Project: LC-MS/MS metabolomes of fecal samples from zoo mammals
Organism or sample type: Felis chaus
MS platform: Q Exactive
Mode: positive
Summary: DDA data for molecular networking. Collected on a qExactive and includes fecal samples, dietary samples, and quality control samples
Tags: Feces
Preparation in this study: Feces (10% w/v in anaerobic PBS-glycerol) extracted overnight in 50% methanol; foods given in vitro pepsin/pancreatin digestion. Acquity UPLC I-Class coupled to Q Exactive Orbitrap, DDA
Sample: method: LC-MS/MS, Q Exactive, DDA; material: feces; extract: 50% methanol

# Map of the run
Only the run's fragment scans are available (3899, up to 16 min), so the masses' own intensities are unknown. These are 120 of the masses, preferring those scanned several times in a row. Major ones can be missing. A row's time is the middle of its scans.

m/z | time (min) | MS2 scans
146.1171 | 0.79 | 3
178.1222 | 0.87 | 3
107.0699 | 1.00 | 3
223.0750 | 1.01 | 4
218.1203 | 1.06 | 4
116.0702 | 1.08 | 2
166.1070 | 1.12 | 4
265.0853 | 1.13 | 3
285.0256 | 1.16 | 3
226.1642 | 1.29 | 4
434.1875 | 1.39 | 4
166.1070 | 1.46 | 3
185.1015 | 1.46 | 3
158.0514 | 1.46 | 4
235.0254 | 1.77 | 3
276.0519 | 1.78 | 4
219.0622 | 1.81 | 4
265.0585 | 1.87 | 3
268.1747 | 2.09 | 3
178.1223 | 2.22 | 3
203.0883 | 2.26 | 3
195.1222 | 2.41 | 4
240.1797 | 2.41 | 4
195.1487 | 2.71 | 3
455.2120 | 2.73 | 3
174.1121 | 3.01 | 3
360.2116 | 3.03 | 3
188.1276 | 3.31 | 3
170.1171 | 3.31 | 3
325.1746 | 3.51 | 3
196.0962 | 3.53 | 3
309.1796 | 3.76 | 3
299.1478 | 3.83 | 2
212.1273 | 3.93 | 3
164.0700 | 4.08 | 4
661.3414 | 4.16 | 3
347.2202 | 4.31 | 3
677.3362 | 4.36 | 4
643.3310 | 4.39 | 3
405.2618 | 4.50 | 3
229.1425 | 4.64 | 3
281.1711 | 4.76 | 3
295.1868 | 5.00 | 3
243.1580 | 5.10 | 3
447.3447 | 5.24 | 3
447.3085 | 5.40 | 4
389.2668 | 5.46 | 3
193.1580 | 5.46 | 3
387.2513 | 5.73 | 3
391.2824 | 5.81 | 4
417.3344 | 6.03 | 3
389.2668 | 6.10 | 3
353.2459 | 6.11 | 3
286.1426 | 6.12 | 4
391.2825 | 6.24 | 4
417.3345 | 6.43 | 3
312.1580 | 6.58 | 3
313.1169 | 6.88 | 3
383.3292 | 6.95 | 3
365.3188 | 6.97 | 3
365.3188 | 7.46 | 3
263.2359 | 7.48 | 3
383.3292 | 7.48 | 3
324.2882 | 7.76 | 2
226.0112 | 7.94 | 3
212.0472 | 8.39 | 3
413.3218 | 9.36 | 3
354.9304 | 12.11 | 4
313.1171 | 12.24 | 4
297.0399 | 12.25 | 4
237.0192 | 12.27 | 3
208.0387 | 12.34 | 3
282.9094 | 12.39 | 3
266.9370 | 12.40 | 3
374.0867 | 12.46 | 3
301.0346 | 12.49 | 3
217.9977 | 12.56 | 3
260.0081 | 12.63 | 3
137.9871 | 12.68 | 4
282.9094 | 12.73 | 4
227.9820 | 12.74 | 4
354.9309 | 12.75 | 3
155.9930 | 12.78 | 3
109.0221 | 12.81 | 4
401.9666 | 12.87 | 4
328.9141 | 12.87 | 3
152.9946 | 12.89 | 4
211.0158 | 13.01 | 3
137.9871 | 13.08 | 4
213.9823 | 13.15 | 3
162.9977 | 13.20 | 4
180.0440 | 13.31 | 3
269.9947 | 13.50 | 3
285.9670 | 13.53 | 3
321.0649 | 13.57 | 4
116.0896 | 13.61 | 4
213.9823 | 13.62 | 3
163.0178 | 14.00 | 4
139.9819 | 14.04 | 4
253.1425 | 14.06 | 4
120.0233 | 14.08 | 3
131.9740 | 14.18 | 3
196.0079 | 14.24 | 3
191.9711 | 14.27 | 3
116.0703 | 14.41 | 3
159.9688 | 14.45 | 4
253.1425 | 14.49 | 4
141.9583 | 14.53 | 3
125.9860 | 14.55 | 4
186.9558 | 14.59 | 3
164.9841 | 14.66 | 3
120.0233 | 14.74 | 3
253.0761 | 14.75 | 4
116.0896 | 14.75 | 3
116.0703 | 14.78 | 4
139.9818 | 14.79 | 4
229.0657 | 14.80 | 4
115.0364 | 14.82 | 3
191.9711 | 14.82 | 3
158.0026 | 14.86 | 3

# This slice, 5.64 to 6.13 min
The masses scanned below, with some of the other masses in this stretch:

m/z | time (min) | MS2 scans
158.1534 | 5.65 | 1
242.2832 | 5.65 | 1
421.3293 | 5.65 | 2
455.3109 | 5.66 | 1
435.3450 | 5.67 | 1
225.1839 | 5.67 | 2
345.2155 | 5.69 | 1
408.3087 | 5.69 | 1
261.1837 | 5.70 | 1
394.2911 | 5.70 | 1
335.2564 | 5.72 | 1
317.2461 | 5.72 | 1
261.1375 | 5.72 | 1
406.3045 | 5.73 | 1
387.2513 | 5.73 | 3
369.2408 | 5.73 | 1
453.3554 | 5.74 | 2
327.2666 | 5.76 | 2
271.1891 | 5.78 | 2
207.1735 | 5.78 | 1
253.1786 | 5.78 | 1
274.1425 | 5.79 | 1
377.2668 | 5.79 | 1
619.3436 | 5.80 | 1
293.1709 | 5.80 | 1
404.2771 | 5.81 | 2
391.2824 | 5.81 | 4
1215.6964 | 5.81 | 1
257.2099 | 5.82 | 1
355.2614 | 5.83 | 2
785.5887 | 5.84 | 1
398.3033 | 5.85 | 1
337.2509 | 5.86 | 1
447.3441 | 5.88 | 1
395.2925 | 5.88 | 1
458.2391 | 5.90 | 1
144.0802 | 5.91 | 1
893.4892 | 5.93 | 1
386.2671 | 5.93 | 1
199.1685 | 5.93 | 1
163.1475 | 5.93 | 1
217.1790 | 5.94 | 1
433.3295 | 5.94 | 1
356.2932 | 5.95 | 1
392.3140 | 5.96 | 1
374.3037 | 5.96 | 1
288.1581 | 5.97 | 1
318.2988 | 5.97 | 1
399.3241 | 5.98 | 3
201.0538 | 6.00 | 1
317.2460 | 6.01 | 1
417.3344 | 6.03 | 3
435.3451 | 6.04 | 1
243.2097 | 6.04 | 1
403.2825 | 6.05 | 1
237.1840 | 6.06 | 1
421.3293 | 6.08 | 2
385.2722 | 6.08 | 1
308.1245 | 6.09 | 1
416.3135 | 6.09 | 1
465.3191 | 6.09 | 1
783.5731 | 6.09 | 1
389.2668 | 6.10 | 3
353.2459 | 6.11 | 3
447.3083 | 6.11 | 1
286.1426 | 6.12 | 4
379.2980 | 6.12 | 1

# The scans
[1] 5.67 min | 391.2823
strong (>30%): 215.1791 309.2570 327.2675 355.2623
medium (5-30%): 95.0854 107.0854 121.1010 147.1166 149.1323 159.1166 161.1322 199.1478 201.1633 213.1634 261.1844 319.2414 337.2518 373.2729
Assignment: Putatively 12-Ketolithocholic acid (C24H38O4, [M+H]+): C(=O)(O)CCC(C)C1CCC2C3CCC4CC(O)CCC4(C)C3CC(=O)C12C.
Annotated peaks: 95.0854 C7H11+; 107.0854 C8H11+; 121.1010 C9H13+; 147.1166 C11H15+; 149.1323 C11H17+; 159.1166 C12H15+; 161.1322 C12H17+; 199.1478 C15H19+ loss of C9H20O4; 201.1633 C15H21+ loss of C9H18O4; 213.1634 C16H21+ loss of C8H18O4; 215.1791 C16H23+ loss of C8H16O4; 261.1844 C17H25O2+ loss of C7H14O2; 309.2570 C23H33+; 319.2414 C24H31+; 327.2675 C23H35O+ loss of CH2O2 + H2O; 337.2518 C24H33O+ loss of 3 H2O; 355.2623 C24H35O2+ loss of 2 H2O; 373.2729 C24H37O3+ loss of H2O

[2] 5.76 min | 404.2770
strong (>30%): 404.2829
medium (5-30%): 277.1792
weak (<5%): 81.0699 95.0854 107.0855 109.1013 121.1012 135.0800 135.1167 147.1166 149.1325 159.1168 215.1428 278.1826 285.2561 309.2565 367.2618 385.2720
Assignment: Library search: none. No formula scored well. Fragments with one fitting formula: 159.1168 C12H15+, 149.1325 C11H17+, 147.1166 C11H15+, 135.1167 C10H15+, 135.0800 C9H11O+, 121.1012 C9H13+, 109.1013 C8H13+, 107.0855 C8H11+, 95.0854 C7H11+, 81.0699 C6H9+.

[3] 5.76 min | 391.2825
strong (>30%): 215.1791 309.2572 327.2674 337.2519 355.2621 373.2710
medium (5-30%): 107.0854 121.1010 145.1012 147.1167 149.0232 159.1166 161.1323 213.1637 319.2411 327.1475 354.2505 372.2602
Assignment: Tentative: 12-Ketolithocholic acid (C24H38O4, [M+H]+), CC(CCC(=O)O)C1CCC2C3CCC4CC(O)CCC4(C)C3CC(=O)C12C, or a close isomer.
Annotated peaks: 107.0854 C8H11+; 121.1010 C9H13+; 145.1012 C11H13+; 147.1167 C11H15+; 159.1166 C12H15+; 161.1323 C12H17+; 213.1637 C16H21+ loss of C8H18O4; 215.1791 C16H23+ loss of C8H16O4; 309.2572 C23H33+; 319.2411 C24H31+; 327.2674 C23H35O+ loss of CH2O2 + H2O; 337.2519 C24H33O+ loss of 3 H2O; 355.2621 C24H35O2+ loss of 2 H2O

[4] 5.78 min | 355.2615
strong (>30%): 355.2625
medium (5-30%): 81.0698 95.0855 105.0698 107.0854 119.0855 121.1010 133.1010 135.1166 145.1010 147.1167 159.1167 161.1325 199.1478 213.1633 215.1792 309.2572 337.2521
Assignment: Composition C24H35O2+; not identified further. (p = 1.00).
Annotated peaks: 81.0698 C6H9+; 95.0855 C7H11+; 105.0698 C8H9+; 107.0854 C8H11+; 119.0855 C9H11+; 121.1010 C9H13+; 133.1010 C10H13+; 135.1166 C10H15+; 145.1010 C11H13+; 147.1167 C11H15+; 159.1167 C12H15+ loss of C12H20O2; 161.1325 C12H17+ loss of C12H18O2; 199.1478 C15H19+ loss of C9H16O2; 213.1633 C16H21+ loss of C8H14O2; 215.1792 C16H23+ loss of C8H12O2; 309.2572 C23H33+ loss of CH2O2; 337.2521 C24H33O+ loss of H2O; 355.2625 C24H35O2+ (precursor)

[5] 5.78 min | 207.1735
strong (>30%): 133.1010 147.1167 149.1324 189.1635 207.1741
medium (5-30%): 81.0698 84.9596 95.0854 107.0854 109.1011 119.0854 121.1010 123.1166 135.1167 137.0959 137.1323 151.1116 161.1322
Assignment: Composition C14H23O+; not identified further. (p = 1.00).
Annotated peaks: 81.0698 C6H9+ loss of C8H14O; 95.0854 C7H11+ loss of C7H12O; 107.0854 C8H11+ loss of C6H12O; 109.1011 C8H13+ loss of C6H10O; 119.0854 C9H11+ loss of C5H12O; 121.1010 C9H13+ loss of C5H10O; 123.1166 C9H15+ loss of C5H8O; 133.1010 C10H13+ loss of C4H10O; 135.1167 C10H15+ loss of C4H8O; 137.0959 C9H13O+ loss of C5H10; 137.1323 C10H17+ loss of C4H6O; 147.1167 C11H15+ loss of C3H8O; 149.1324 C11H17+ loss of C3H6O; 151.1116 C10H15O+ loss of C4H8; 161.1322 C12H17+ loss of C2H6O; 189.1635 C14H21+ loss of H2O; 207.1741 C14H23O+ (precursor)

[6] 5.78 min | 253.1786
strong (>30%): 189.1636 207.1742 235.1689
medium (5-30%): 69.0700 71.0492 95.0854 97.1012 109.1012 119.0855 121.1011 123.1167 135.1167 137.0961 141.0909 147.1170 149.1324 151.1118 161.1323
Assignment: Likely formula C15H24O3 ([M+H]+, ion C15H25O3+). (p = 0.88).
Annotated peaks: 69.0700 C5H9+ loss of C10H16O3; 71.0492 C4H7O+ loss of C11H18O2; 95.0854 C7H11+ loss of C8H14O3; 97.1012 C7H13+ loss of C8H12O3; 109.1012 C8H13+ loss of C7H12O3; 119.0855 C9H11+ loss of C6H14O3; 121.1011 C9H13+ loss of C6H12O3; 123.1167 C9H15+ loss of C6H10O3; 135.1167 C10H15+ loss of C5H10O3; 137.0961 C9H13O+ loss of C6H12O2; 141.0909 C8H13O2+ loss of C7H12O; 147.1170 C11H15+ loss of C4H10O3; 149.1324 C11H17+ loss of C4H8O3; 151.1118 C10H15O+ loss of C5H10O2; 161.1323 C12H17+ loss of C3H8O3; 189.1636 C14H21+ loss of CH2O2 + H2O; 207.1742 C14H23O+ loss of CH2O2; 235.1689 C15H23O2+ loss of H2O

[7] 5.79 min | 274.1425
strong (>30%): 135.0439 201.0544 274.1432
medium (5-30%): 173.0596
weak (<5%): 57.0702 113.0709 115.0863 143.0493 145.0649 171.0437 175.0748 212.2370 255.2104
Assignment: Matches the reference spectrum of Piperlonguminine. Formula C16H19NO3, ion [M+H]+, structure C1Oc2ccc(C=CC=CC(=O)NCC(C)C)cc2O1.
Annotated peaks: 57.0702 C4H9+; 135.0439 C8H7O2+ loss of C8H13NO; 143.0493 C10H7O+ loss of C6H13NO2; 145.0649 C10H9O+ loss of C6H11NO2; 171.0437 C11H7O2+ loss of C5H13NO; 173.0596 C11H9O2+ loss of C5H11NO; 175.0748 C11H11O2+ loss of C5H9NO; 201.0544 C12H9O3+ loss of C4H11N; 274.1432 C16H20NO3+ (precursor)

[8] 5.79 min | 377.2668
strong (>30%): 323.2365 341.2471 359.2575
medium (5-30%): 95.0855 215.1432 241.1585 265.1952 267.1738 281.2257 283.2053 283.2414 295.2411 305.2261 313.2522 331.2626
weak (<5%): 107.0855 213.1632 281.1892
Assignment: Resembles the [M+H-H2O]+ spectrum of aphidicolin (CC1(CO)C(O)CCC2(C)C1CCC1CC3CC12CCC3(O)CO, m/z 321.2424); the precursor differs by +C3H4O. That gives C23H37O4+. The formula is firmer than the structure.
Annotated peaks: 95.0855 C7H11+; 107.0855 C8H11+; 215.1432 C15H19O+ loss of C8H18O3; 281.1892 C20H25O+; 283.2053 C20H27O+; 313.2522 C22H33O+ loss of CH2O2 + H2O; 323.2365 C23H31O+ loss of 3 H2O; 341.2471 C23H33O2+ loss of 2 H2O; 359.2575 C23H35O3+ loss of H2O

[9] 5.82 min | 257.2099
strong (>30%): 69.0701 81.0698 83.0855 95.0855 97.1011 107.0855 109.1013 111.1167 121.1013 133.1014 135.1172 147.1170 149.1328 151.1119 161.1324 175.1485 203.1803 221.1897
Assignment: Composition C15H29O3+; not identified further. (p = 0.99).
Annotated peaks: 69.0701 C5H9+ loss of C10H20O3; 81.0698 C6H9+ loss of C9H20O3; 83.0855 C6H11+ loss of C9H18O3; 95.0855 C7H11+ loss of C8H18O3; 97.1011 C7H13+ loss of C8H16O3; 107.0855 C8H11+; 109.1013 C8H13+ loss of C7H16O3; 111.1167 C8H15+ loss of C7H14O3; 121.1013 C9H13+; 133.1014 C10H13+; 135.1172 C10H15+; 161.1324 C12H17+; 175.1485 C13H19+; 221.1897 C15H25O+ loss of 2 H2O

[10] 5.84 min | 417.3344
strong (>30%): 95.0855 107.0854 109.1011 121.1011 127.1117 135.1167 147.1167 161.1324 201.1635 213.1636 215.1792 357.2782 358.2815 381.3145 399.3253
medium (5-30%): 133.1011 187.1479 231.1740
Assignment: Composition C27H45O3+; not identified further. (p = 1.00). Likely class: Steroids and steroid derivatives.
Annotated peaks: 95.0855 C7H11+; 107.0854 C8H11+; 109.1011 C8H13+; 121.1011 C9H13+; 127.1117 C8H15O+; 133.1011 C10H13+; 135.1167 C10H15+; 147.1167 C11H15+; 161.1324 C12H17+; 187.1479 C14H19+; 201.1635 C15H21+; 213.1636 C16H21+; 215.1792 C16H23+; 231.1740 C16H23O+ loss of C11H22O2; 357.2782 C24H37O2+ loss of C3H8O; 381.3145 C27H41O+ loss of 2 H2O; 399.3253 C27H43O2+ loss of H2O

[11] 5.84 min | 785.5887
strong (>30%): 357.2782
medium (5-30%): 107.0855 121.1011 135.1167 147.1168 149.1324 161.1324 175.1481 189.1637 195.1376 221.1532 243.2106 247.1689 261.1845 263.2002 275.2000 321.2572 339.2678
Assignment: Composition C48H81O8+; not identified further. (p = 1.00).
Annotated peaks: 107.0855 C8H11+; 121.1011 C9H13+; 135.1167 C10H15+; 147.1168 C11H15+; 149.1324 C11H17+; 161.1324 C12H17+; 175.1481 C13H19+; 189.1637 C14H21+; 195.1376 C12H19O2+; 221.1532 C14H21O2+; 243.2106 C18H27+; 247.1689 C16H23O2+; 261.1845 C17H25O2+; 263.2002 C17H27O2+; 275.2000 C18H27O2+; 321.2572 C24H33+; 339.2678 C24H35O+; 357.2782 C24H37O2+

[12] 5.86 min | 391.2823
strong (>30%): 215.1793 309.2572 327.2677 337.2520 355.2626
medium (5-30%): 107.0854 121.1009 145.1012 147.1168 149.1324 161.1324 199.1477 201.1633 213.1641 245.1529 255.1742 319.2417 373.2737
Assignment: Neutral formula C24H38O4 ([M+H]+); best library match 12-Ketolithocholic acid, SMILES CC(CCC(=O)O)C1CCC2C3CCC4CC(O)CCC4(C)C3CC(=O)C12C.
Annotated peaks: 107.0854 C8H11+; 121.1009 C9H13+; 145.1012 C11H13+; 147.1168 C11H15+; 149.1324 C11H17+; 161.1324 C12H17+; 199.1477 C15H19+ loss of C9H20O4; 201.1633 C15H21+ loss of C9H18O4; 213.1641 C16H21+ loss of C8H18O4; 215.1793 C16H23+ loss of C8H16O4; 245.1529 C16H21O2+ loss of C8H18O2; 309.2572 C23H33+; 319.2417 C24H31+; 327.2677 C23H35O+ loss of CH2O2 + H2O; 337.2520 C24H33O+ loss of 3 H2O; 355.2626 C24H35O2+ loss of 2 H2O; 373.2737 C24H37O3+ loss of H2O

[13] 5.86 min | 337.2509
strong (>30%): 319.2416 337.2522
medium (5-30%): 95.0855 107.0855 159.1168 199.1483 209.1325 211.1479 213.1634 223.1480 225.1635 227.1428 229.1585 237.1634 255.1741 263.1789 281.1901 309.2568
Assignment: Composition C24H33O+; not identified further. (p = 0.90).
Annotated peaks: 95.0855 C7H11+; 107.0855 C8H11+; 159.1168 C12H15+ loss of C12H18O; 199.1483 C15H19+ loss of C9H14O; 209.1325 C16H17+ loss of C8H16O; 211.1479 C16H19+ loss of C8H14O; 213.1634 C16H21+ loss of C8H12O; 223.1480 C17H19+ loss of C7H14O; 225.1635 C17H21+ loss of C7H12O; 227.1428 C16H19O+ loss of C8H14; 229.1585 C16H21O+ loss of C8H12; 237.1634 C18H21+ loss of C6H12O; 255.1741 C18H23O+ loss of C6H10; 263.1789 C20H23+ loss of C4H10O; 281.1901 C20H25O+ loss of C4H8; 309.2568 C23H33+ loss of CO; 319.2416 C24H31+ loss of H2O; 337.2522 C24H33O+ (precursor)

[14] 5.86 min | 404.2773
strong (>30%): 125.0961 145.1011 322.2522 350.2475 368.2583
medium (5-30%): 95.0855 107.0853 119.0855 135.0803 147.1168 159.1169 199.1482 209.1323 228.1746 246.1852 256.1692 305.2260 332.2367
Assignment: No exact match. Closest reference: 3a-7,12-diketo-cholanic-acid, CC(CCC(=O)O)C1CCC2C3C(=O)CC4CC(O)CCC4(C)C3CC(=O)C12C ([M+H]+ 405.2636), shifted by -0.9840 (+HN -O). Likely C24H37NO4, observed as [M+H]+. The link is tentative.
Annotated peaks: 95.0855 C7H11+; 107.0853 C8H11+; 119.0855 C9H11+; 145.1011 C11H13+; 147.1168 C11H15+; 159.1169 C12H15+; 199.1482 C15H19+; 209.1323 C16H17+; 228.1746 C16H22N+ loss of C8H16O4; 256.1692 C17H22NO+ loss of C7H16O3; 305.2260 C23H29+; 322.2522 C23H32N+; 332.2367 C24H30N+; 350.2475 C24H32NO+ loss of 3 H2O; 368.2583 C24H34NO2+ loss of 2 H2O

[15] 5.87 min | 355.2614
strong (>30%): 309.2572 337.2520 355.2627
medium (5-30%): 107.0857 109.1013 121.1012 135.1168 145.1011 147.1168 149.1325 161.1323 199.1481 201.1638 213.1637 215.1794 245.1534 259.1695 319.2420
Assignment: Composition C24H35O2+; not identified further. Possibly formed in the source. (p = 1.00).
Annotated peaks: 107.0857 C8H11+; 109.1013 C8H13+; 121.1012 C9H13+; 135.1168 C10H15+; 145.1011 C11H13+; 147.1168 C11H15+; 149.1325 C11H17+; 161.1323 C12H17+ loss of C12H18O2; 199.1481 C15H19+ loss of C9H16O2; 201.1638 C15H21+ loss of C9H14O2; 213.1637 C16H21+ loss of C8H14O2; 215.1794 C16H23+ loss of C8H12O2; 245.1534 C16H21O2+ loss of C8H14; 259.1695 C17H23O2+ loss of C7H12; 309.2572 C23H33+ loss of CH2O2; 319.2420 C24H31+ loss of 2 H2O; 337.2520 C24H33O+ loss of H2O; 355.2627 C24H35O2+ (precursor)

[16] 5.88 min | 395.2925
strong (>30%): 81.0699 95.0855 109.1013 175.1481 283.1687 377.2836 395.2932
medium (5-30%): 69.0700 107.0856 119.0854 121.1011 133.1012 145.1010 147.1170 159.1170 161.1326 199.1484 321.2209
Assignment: Composition C27H39O2+; not identified further. (p = 1.00).
Annotated peaks: 69.0700 C5H9+; 81.0699 C6H9+; 95.0855 C7H11+; 107.0856 C8H11+; 109.1013 C8H13+; 119.0854 C9H11+; 121.1011 C9H13+; 133.1012 C10H13+; 145.1010 C11H13+; 147.1170 C11H15+; 159.1170 C12H15+; 161.1326 C12H17+; 175.1481 C13H19+; 199.1484 C15H19+ loss of C12H20O2; 283.1687 C19H23O2+ loss of C8H16; 321.2209 C23H29O+ loss of C4H10O; 377.2836 C27H37O+ loss of H2O; 395.2932 C27H39O2+ (precursor)

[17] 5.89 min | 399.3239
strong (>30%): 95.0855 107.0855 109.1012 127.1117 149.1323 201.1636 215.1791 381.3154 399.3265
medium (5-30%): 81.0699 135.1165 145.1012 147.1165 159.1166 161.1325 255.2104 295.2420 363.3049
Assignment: Level 3: related to the [M+H]+ ion of Elemonic acid, CC(C)=CCCC(C(=O)O)C1CCC2(C)C3=C(CCC12C)C1(C)CCC(=O)C(C)(C)C1CC3, with -C3H4O (-56.0262 Da). So [M+H]+ of C27H42O2. The formula is firmer than the structure.
Annotated peaks: 81.0699 C6H9+; 95.0855 C7H11+; 107.0855 C8H11+; 109.1012 C8H13+; 127.1117 C8H15O+; 135.1165 C10H15+; 145.1012 C11H13+; 147.1165 C11H15+; 149.1323 C11H17+; 159.1166 C12H15+; 161.1325 C12H17+; 201.1636 C15H21+ loss of C12H22O2; 215.1791 C16H23+ loss of C11H20O2; 255.2104 C19H27+ loss of C8H16O2; 295.2420 C22H31+ loss of C5H12O2; 363.3049 C27H39+ loss of 2 H2O; 381.3154 C27H41O+ loss of H2O; 399.3265 C27H43O2+ (precursor)

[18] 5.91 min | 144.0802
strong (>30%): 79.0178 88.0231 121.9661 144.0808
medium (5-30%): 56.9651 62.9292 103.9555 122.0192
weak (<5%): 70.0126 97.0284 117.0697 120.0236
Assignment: Ion formula probably C10H10N+. This spectrum alone may not be enough to confirm it. Some main peaks are unassigned, so the spectrum may be mixed.

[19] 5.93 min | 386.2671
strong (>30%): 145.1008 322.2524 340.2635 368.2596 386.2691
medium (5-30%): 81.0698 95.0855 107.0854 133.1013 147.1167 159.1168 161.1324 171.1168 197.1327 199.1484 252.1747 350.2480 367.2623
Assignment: Composition C24H36NO3+; not identified further. (p = 1.00).
Annotated peaks: 81.0698 C6H9+; 95.0855 C7H11+; 107.0854 C8H11+; 133.1013 C10H13+; 145.1008 C11H13+; 147.1167 C11H15+; 159.1168 C12H15+; 161.1324 C12H17+; 171.1168 C13H15+; 197.1327 C15H17+ loss of C9H19NO3; 199.1484 C15H19+ loss of C9H17NO3; 252.1747 C18H22N+ loss of C6H14O3; 322.2524 C23H32N+ loss of CH2O2 + H2O; 340.2635 C23H34NO+ loss of CH2O2; 350.2480 C24H32NO+ loss of 2 H2O; 386.2691 C24H36NO3+ (precursor)

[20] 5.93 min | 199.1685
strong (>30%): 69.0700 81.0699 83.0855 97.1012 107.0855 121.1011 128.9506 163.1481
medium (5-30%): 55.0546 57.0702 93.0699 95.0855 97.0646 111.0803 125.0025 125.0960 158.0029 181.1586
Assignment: Composition C12H23O2+; not identified further. (p = 1.00).
Annotated peaks: 55.0546 C4H7+ loss of C8H16O2; 57.0702 C4H9+ loss of C8H14O2; 69.0700 C5H9+ loss of C7H14O2; 81.0699 C6H9+ loss of C6H14O2; 83.0855 C6H11+ loss of C6H12O2; 93.0699 C7H9+; 95.0855 C7H11+ loss of C5H12O2; 97.0646 C6H9O+ loss of C6H14O; 97.1012 C7H13+ loss of C5H10O2; 107.0855 C8H11+; 111.0803 C7H11O+ loss of C5H12O; 121.1011 C9H13+; 125.0960 C8H13O+ loss of C4H10O; 163.1481 C12H19+ loss of 2 H2O; 181.1586 C12H21O+ loss of H2O

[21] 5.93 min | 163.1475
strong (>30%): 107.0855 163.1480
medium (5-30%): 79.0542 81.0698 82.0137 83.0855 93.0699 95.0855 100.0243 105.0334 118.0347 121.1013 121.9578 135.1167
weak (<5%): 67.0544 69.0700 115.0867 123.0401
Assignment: Composition C12H19+; not identified further. (p = 0.98).
Annotated peaks: 67.0544 C5H7+ loss of C7H12; 69.0700 C5H9+ loss of C7H10; 79.0542 C6H7+ loss of C6H12; 81.0698 C6H9+ loss of C6H10; 83.0855 C6H11+ loss of C6H8; 93.0699 C7H9+ loss of C5H10; 95.0855 C7H11+ loss of C5H8; 107.0855 C8H11+ loss of C4H8; 121.1013 C9H13+ loss of C3H6; 135.1167 C10H15+ loss of C2H4; 163.1480 C12H19+ (precursor)

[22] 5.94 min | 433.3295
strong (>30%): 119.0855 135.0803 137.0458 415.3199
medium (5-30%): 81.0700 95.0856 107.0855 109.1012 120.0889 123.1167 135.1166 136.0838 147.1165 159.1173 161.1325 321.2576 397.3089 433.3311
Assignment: Composition C27H45O4+; not identified further. (p = 0.99).
Annotated peaks: 81.0700 C6H9+; 95.0856 C7H11+; 107.0855 C8H11+; 109.1012 C8H13+; 119.0855 C9H11+; 123.1167 C9H15+; 135.0803 C9H11O+; 135.1166 C10H15+; 147.1165 C11H15+; 159.1173 C12H15+; 161.1325 C12H17+; 321.2576 C24H33+; 397.3089 C27H41O2+ loss of 2 H2O; 415.3199 C27H43O3+ loss of H2O; 433.3311 C27H45O4+ (precursor)

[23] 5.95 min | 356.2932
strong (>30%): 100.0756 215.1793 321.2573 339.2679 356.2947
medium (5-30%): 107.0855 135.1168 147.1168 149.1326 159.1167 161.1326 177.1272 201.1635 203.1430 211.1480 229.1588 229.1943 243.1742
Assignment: Composition C24H38NO+; not identified further. (p = 0.96).
Annotated peaks: 100.0756 C5H10NO+; 107.0855 C8H11+; 135.1168 C10H15+; 147.1168 C11H15+; 149.1326 C11H17+; 159.1167 C12H15+ loss of C12H23NO; 161.1326 C12H17+ loss of C12H21NO; 177.1272 C12H17O+ loss of C12H21N; 201.1635 C15H21+ loss of C9H17NO; 203.1430 C14H19O+ loss of C10H19N; 211.1480 C16H19+ loss of C8H19NO; 215.1793 C16H23+ loss of C8H15NO; 229.1588 C16H21O+ loss of C8H17N; 229.1943 C17H25+ loss of C7H13NO; 243.1742 C17H23O+ loss of C7H15N; 321.2573 C24H33+ loss of H2O + NH3; 339.2679 C24H35O+ loss of NH3; 356.2947 C24H38NO+ (precursor)

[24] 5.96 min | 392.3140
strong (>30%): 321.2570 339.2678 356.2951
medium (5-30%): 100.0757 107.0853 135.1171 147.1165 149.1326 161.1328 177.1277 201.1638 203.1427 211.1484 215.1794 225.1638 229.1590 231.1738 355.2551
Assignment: Composition C24H42NO3+; not identified further. (p = 0.93). Likely class: Steroids and steroid derivatives.
Annotated peaks: 100.0757 C5H10NO+; 107.0853 C8H11+; 135.1171 C10H15+; 147.1165 C11H15+; 149.1326 C11H17+; 161.1328 C12H17+; 177.1277 C12H17O+; 201.1638 C15H21+ loss of C9H21NO3; 203.1427 C14H19O+ loss of C10H23NO2; 211.1484 C16H19+; 215.1794 C16H23+ loss of C8H19NO3; 231.1738 C16H23O+ loss of C8H19NO2; 321.2570 C24H33+; 339.2678 C24H35O+ loss of 2 H2O + NH3; 356.2951 C24H38NO+ loss of 2 H2O

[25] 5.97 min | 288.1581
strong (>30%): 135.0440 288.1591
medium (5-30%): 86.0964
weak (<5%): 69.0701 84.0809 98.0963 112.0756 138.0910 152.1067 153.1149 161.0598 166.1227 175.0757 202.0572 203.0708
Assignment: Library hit: Piperanine; C17H21NO3; [M+H]+; O=C(C=CCCc1ccc2c(c1)OCO2)N1CCCCC1.
Annotated peaks: 69.0701 C5H9+; 84.0809 C5H10N+ tetrahydropyridinium (piperidine type); 86.0964 C5H12N+; 98.0963 C6H12N+ loss of C11H10O3; 112.0756 C6H10NO+ loss of C11H12O2; 135.0440 C8H7O2+ methylenedioxybenzyl or methoxybenzoyl; 138.0910 C8H12NO+ loss of C9H10O2; 152.1067 C9H14NO+ loss of C8H8O2; 161.0598 C10H9O2+ loss of C7H13NO; 166.1227 C10H16NO+ loss of C7H6O2; 175.0757 C11H11O2+ loss of C6H11NO; 203.0708 C12H11O3+ loss of C5H11N; 288.1591 C17H22NO3+ (precursor)

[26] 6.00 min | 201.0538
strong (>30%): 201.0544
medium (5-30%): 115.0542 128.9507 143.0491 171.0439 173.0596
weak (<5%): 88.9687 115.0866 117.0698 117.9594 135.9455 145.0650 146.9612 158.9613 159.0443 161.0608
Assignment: Composition C12H9O3+; not identified further. (p = 1.00). Likely class: Benzodioxoles.
Annotated peaks: 115.0542 C9H7+ loss of C3H2O3; 117.0698 C9H9+ loss of C3O3; 143.0491 C10H7O+ loss of C2H2O2; 145.0650 C10H9O+ loss of C2O2; 159.0443 C10H7O2+ loss of C2H2O; 171.0439 C11H7O2+ loss of CH2O; 173.0596 C11H9O2+ loss of CO; 201.0544 C12H9O3+ (precursor)

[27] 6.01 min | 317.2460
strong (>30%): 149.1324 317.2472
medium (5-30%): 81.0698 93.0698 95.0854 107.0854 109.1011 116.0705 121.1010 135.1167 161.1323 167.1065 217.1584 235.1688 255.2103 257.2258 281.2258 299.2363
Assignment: Composition C21H33O2+; not identified further. (p = 1.00). Likely class: Steroids and steroid derivatives.
Annotated peaks: 81.0698 C6H9+; 93.0698 C7H9+; 95.0854 C7H11+; 107.0854 C8H11+; 109.1011 C8H13+; 121.1010 C9H13+ loss of C12H20O2; 135.1167 C10H15+ loss of C11H18O2; 149.1324 C11H17+ loss of C10H16O2; 161.1323 C12H17+ loss of C9H16O2; 167.1065 C10H15O2+ loss of C11H18; 217.1584 C15H21O+ loss of C6H12O; 235.1688 C15H23O2+ loss of C6H10; 255.2103 C19H27+ loss of C2H6O2; 257.2258 C19H29+ loss of C2H4O2; 281.2258 C21H29+ loss of 2 H2O; 299.2363 C21H31O+ loss of H2O; 317.2472 C21H33O2+ (precursor)

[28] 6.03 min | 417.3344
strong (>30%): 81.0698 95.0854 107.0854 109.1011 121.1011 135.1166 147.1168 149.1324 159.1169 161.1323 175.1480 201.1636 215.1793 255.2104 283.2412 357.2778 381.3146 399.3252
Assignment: Level 3: related to the [M+H-H2O]+ ion of a known compound, CC(CCC(O)C(C)C(=O)O)C1CCC2C3C(O)CC4CC(O)CCC4(C)C3CCC12C, with -O (-15.9949 Da). That gives C27H45O3+. Treat the relationship as a lead only.
Annotated peaks: 95.0854 C7H11+; 107.0854 C8H11+; 109.1011 C8H13+; 121.1011 C9H13+; 135.1166 C10H15+; 147.1168 C11H15+; 149.1324 C11H17+; 159.1169 C12H15+; 161.1323 C12H17+; 175.1480 C13H19+; 201.1636 C15H21+; 215.1793 C16H23+; 255.2104 C19H27+ loss of C8H18O3; 283.2412 C21H31+ loss of C6H14O3; 381.3146 C27H41O+ loss of 2 H2O; 399.3252 C27H43O2+ loss of H2O

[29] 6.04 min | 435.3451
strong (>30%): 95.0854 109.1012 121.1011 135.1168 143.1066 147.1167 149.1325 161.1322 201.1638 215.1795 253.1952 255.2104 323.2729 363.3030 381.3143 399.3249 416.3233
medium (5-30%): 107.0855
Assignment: Likely Latimerol, CC(CCCC(CO)CO)C1CCC2C3C(O)CC4CC(O)CCC4(C)C3CC(O)C12C or a close isomer (C27H48O5, [M+H-H2O]+). (p = 0.77).
Annotated peaks: 95.0854 C7H11+; 107.0855 C8H11+; 109.1012 C8H13+; 121.1011 C9H13+; 135.1168 C10H15+; 143.1066 C8H15O2+; 147.1167 C11H15+; 149.1325 C11H17+; 161.1322 C12H17+; 201.1638 C15H21+; 215.1795 C16H23+; 323.2729 C24H35+; 381.3143 C27H41O+ loss of 3 H2O; 399.3249 C27H43O2+ loss of 2 H2O

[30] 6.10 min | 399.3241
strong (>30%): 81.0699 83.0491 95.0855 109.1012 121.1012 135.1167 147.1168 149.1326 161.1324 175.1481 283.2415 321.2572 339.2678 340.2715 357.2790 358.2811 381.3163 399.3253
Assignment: Composition C27H43O2+; not identified further. (p = 1.00). Likely class: Steroids and steroid derivatives.
Annotated peaks: 81.0699 C6H9+; 83.0491 C5H7O+; 95.0855 C7H11+; 109.1012 C8H13+; 121.1012 C9H13+; 135.1167 C10H15+; 147.1168 C11H15+; 149.1326 C11H17+; 161.1324 C12H17+; 175.1481 C13H19+; 283.2415 C21H31+ loss of C6H12O2; 321.2572 C24H33+; 339.2678 C24H35O+ loss of C3H8O; 357.2790 C24H37O2+ loss of C3H6; 381.3163 C27H41O+ loss of H2O; 399.3253 C27H43O2+ (precursor)

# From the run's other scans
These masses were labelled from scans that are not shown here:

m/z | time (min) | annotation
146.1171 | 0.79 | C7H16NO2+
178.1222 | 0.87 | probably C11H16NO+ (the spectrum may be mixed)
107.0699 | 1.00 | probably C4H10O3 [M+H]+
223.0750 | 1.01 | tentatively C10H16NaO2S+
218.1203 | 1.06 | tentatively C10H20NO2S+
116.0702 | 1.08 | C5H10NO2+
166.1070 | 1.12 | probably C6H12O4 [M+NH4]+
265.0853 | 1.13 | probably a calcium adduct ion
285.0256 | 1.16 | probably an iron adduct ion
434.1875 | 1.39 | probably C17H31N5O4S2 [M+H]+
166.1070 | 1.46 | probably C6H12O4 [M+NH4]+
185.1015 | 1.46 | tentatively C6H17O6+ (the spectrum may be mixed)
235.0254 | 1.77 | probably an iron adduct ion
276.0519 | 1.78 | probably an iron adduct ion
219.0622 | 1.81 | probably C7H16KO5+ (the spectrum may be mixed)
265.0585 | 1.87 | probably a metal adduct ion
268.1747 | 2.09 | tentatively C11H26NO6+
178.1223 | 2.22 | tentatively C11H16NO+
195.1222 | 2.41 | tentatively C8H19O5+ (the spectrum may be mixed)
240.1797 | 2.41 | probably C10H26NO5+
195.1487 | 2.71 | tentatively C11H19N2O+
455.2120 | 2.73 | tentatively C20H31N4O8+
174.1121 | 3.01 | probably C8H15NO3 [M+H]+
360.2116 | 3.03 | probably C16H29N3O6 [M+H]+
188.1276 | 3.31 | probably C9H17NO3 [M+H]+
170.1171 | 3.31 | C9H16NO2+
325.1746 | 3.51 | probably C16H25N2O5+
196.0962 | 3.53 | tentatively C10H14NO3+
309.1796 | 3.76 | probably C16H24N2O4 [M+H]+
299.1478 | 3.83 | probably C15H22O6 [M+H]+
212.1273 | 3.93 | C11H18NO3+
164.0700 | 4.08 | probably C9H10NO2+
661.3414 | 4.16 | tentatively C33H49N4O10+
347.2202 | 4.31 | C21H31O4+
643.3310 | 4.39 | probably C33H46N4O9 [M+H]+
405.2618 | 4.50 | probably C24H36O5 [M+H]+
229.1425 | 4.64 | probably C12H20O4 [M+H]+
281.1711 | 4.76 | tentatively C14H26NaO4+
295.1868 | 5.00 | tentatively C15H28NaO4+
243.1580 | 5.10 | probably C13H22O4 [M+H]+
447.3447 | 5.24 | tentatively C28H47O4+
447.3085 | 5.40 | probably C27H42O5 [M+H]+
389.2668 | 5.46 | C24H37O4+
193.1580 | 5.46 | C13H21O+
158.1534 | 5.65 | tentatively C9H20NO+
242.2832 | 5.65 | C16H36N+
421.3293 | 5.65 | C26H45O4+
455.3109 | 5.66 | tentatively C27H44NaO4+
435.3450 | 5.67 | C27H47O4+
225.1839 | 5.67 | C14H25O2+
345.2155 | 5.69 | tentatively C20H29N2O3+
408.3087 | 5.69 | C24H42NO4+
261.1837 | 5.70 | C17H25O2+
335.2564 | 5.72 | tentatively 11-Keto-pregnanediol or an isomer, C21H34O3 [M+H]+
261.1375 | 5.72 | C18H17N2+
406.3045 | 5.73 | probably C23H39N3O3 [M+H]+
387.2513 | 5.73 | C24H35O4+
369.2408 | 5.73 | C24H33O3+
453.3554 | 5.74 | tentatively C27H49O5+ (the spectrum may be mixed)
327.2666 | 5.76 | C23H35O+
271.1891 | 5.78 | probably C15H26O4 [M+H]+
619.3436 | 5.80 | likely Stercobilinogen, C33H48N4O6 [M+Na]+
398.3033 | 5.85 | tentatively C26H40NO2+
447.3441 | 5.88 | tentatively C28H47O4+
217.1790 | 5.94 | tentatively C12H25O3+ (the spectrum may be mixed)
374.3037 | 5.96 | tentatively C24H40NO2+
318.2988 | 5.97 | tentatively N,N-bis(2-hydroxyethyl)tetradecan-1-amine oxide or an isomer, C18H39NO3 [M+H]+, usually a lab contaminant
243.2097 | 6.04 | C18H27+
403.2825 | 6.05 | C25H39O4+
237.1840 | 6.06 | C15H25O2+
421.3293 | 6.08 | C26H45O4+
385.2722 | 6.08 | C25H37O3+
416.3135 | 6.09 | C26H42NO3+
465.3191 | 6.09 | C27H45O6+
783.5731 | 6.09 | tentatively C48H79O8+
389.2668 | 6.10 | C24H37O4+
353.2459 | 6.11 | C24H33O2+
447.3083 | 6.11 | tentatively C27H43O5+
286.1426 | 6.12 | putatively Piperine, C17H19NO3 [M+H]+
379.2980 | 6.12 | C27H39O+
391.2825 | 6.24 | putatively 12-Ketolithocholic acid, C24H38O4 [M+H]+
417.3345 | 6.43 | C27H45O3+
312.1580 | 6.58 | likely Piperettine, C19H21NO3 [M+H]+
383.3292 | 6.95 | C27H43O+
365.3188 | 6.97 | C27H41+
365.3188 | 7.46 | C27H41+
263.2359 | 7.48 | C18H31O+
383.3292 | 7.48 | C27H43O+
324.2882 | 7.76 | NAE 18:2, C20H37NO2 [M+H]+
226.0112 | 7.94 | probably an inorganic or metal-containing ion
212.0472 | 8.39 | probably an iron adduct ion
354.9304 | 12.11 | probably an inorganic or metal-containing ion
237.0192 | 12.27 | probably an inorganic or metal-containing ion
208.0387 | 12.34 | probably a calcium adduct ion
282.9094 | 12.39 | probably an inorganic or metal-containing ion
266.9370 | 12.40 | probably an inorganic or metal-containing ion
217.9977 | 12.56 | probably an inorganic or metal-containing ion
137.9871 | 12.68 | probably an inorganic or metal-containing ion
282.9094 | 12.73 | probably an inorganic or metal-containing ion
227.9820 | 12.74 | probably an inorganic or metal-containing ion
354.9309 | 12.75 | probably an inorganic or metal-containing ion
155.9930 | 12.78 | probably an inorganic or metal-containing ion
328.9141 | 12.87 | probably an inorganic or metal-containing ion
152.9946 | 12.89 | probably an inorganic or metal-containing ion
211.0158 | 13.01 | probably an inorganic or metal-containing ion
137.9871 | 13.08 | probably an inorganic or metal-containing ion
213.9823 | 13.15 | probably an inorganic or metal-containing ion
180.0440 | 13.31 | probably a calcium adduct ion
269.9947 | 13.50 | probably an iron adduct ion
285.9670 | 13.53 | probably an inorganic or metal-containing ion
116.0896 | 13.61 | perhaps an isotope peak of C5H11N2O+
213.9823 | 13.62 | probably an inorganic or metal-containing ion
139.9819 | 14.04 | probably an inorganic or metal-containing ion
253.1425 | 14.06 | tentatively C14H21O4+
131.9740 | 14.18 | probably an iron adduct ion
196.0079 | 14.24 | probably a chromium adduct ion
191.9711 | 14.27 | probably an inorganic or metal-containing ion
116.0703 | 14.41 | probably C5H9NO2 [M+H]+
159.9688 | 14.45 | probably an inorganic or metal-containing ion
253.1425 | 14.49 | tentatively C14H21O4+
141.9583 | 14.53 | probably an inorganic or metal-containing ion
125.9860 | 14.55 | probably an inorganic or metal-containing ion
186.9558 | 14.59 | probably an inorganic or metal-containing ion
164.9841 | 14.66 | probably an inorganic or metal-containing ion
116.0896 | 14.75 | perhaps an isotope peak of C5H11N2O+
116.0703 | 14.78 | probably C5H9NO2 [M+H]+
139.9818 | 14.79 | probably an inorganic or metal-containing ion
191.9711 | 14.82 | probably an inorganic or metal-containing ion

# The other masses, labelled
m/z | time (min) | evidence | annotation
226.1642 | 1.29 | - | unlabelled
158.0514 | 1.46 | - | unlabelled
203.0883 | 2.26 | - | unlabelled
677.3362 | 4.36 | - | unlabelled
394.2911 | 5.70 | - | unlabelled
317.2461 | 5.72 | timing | probably [M+H-H2O]+ of the molecule that gives 335.2564 (tentatively 11-Keto-pregnanediol or an isomer)
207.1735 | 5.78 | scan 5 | C14H23O+
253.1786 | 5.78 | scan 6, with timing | probably [M+H-H2O]+ of the molecule that gives 271.1891 (C15H26O4)
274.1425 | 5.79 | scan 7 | putatively Piperlonguminine, C16H19NO3 [M+H]+
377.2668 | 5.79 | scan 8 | C23H37O4+
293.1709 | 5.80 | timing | probably [M+Na]+ of the molecule that gives 271.1891 (C15H26O4)
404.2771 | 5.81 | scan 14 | probably C24H37NO4 [M+H]+
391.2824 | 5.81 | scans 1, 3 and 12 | putatively 12-Ketolithocholic acid, C24H38O4 [M+H]+
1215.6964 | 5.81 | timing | probably [2M+Na]+ of the molecule that gives 619.3436 (likely Stercobilinogen)
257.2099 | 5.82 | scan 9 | C15H29O3+
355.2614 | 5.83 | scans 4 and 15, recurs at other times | C24H35O2+ (perhaps background, or a peak's tail)
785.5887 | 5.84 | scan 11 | C48H81O8+
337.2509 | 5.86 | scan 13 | C24H33O+
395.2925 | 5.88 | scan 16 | C27H39O2+
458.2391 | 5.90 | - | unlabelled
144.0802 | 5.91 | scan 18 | tentatively C10H10N+ (the spectrum may be mixed)
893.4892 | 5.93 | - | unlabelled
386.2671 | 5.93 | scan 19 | C24H36NO3+
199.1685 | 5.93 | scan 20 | C12H23O2+
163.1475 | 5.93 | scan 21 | C12H19+
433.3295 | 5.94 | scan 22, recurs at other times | C27H45O4+ (perhaps background, or a peak's tail)
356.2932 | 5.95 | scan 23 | C24H38NO+
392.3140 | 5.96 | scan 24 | C24H42NO3+
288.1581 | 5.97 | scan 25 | putatively Piperanine, C17H21NO3 [M+H]+
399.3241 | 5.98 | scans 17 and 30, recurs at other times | probably C27H42O2 [M+H]+ (perhaps background, or a peak's tail)
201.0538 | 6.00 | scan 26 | C12H9O3+
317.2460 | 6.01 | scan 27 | C21H33O2+
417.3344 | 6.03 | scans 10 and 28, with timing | probably [M+H-2H2O]+ of the molecule that gives 435.3451 (likely Latimerol or an isomer)
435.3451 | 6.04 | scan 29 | likely Latimerol or an isomer, C27H48O5 [M+H-H2O]+
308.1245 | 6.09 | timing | probably [M+Na]+ of the molecule that gives 286.1426 (putatively Piperine)
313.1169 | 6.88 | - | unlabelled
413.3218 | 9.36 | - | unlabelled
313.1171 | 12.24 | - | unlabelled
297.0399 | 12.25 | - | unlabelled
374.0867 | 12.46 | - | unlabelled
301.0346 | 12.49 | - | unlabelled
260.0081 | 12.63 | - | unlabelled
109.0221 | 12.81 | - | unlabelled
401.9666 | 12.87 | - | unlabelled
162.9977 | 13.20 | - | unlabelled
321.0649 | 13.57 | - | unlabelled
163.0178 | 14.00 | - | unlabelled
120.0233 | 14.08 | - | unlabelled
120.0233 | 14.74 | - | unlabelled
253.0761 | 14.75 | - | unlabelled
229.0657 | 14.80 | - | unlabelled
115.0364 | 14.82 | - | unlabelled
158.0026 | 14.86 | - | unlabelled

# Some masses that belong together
- At 5.72 min, 2 masses probably come from one molecule, tentatively 11-Keto-pregnanediol or an isomer (C21H34O3): 335.2564 [M+H]+ and 317.2461 [M+H-H2O]+.
- At 5.78 min, 3 masses probably come from one molecule, C15H26O4: 271.1891 [M+H]+, 293.1709 [M+Na]+ and 253.1786 [M+H-H2O]+.
- At 5.80 min, 2 masses probably come from one molecule, likely Stercobilinogen (C33H48N4O6): 619.3436 [M+Na]+ and 1215.6964 [2M+Na]+.
- At 6.04 min, 2 masses probably come from one molecule, likely Latimerol or an isomer (C27H48O5): 435.3451 [M+H-H2O]+ and 417.3344 [M+H-2H2O]+.
- At 6.12 min, 2 masses probably come from one molecule, putatively Piperine (C17H19NO3): 286.1426 [M+H]+ and 308.1245 [M+Na]+.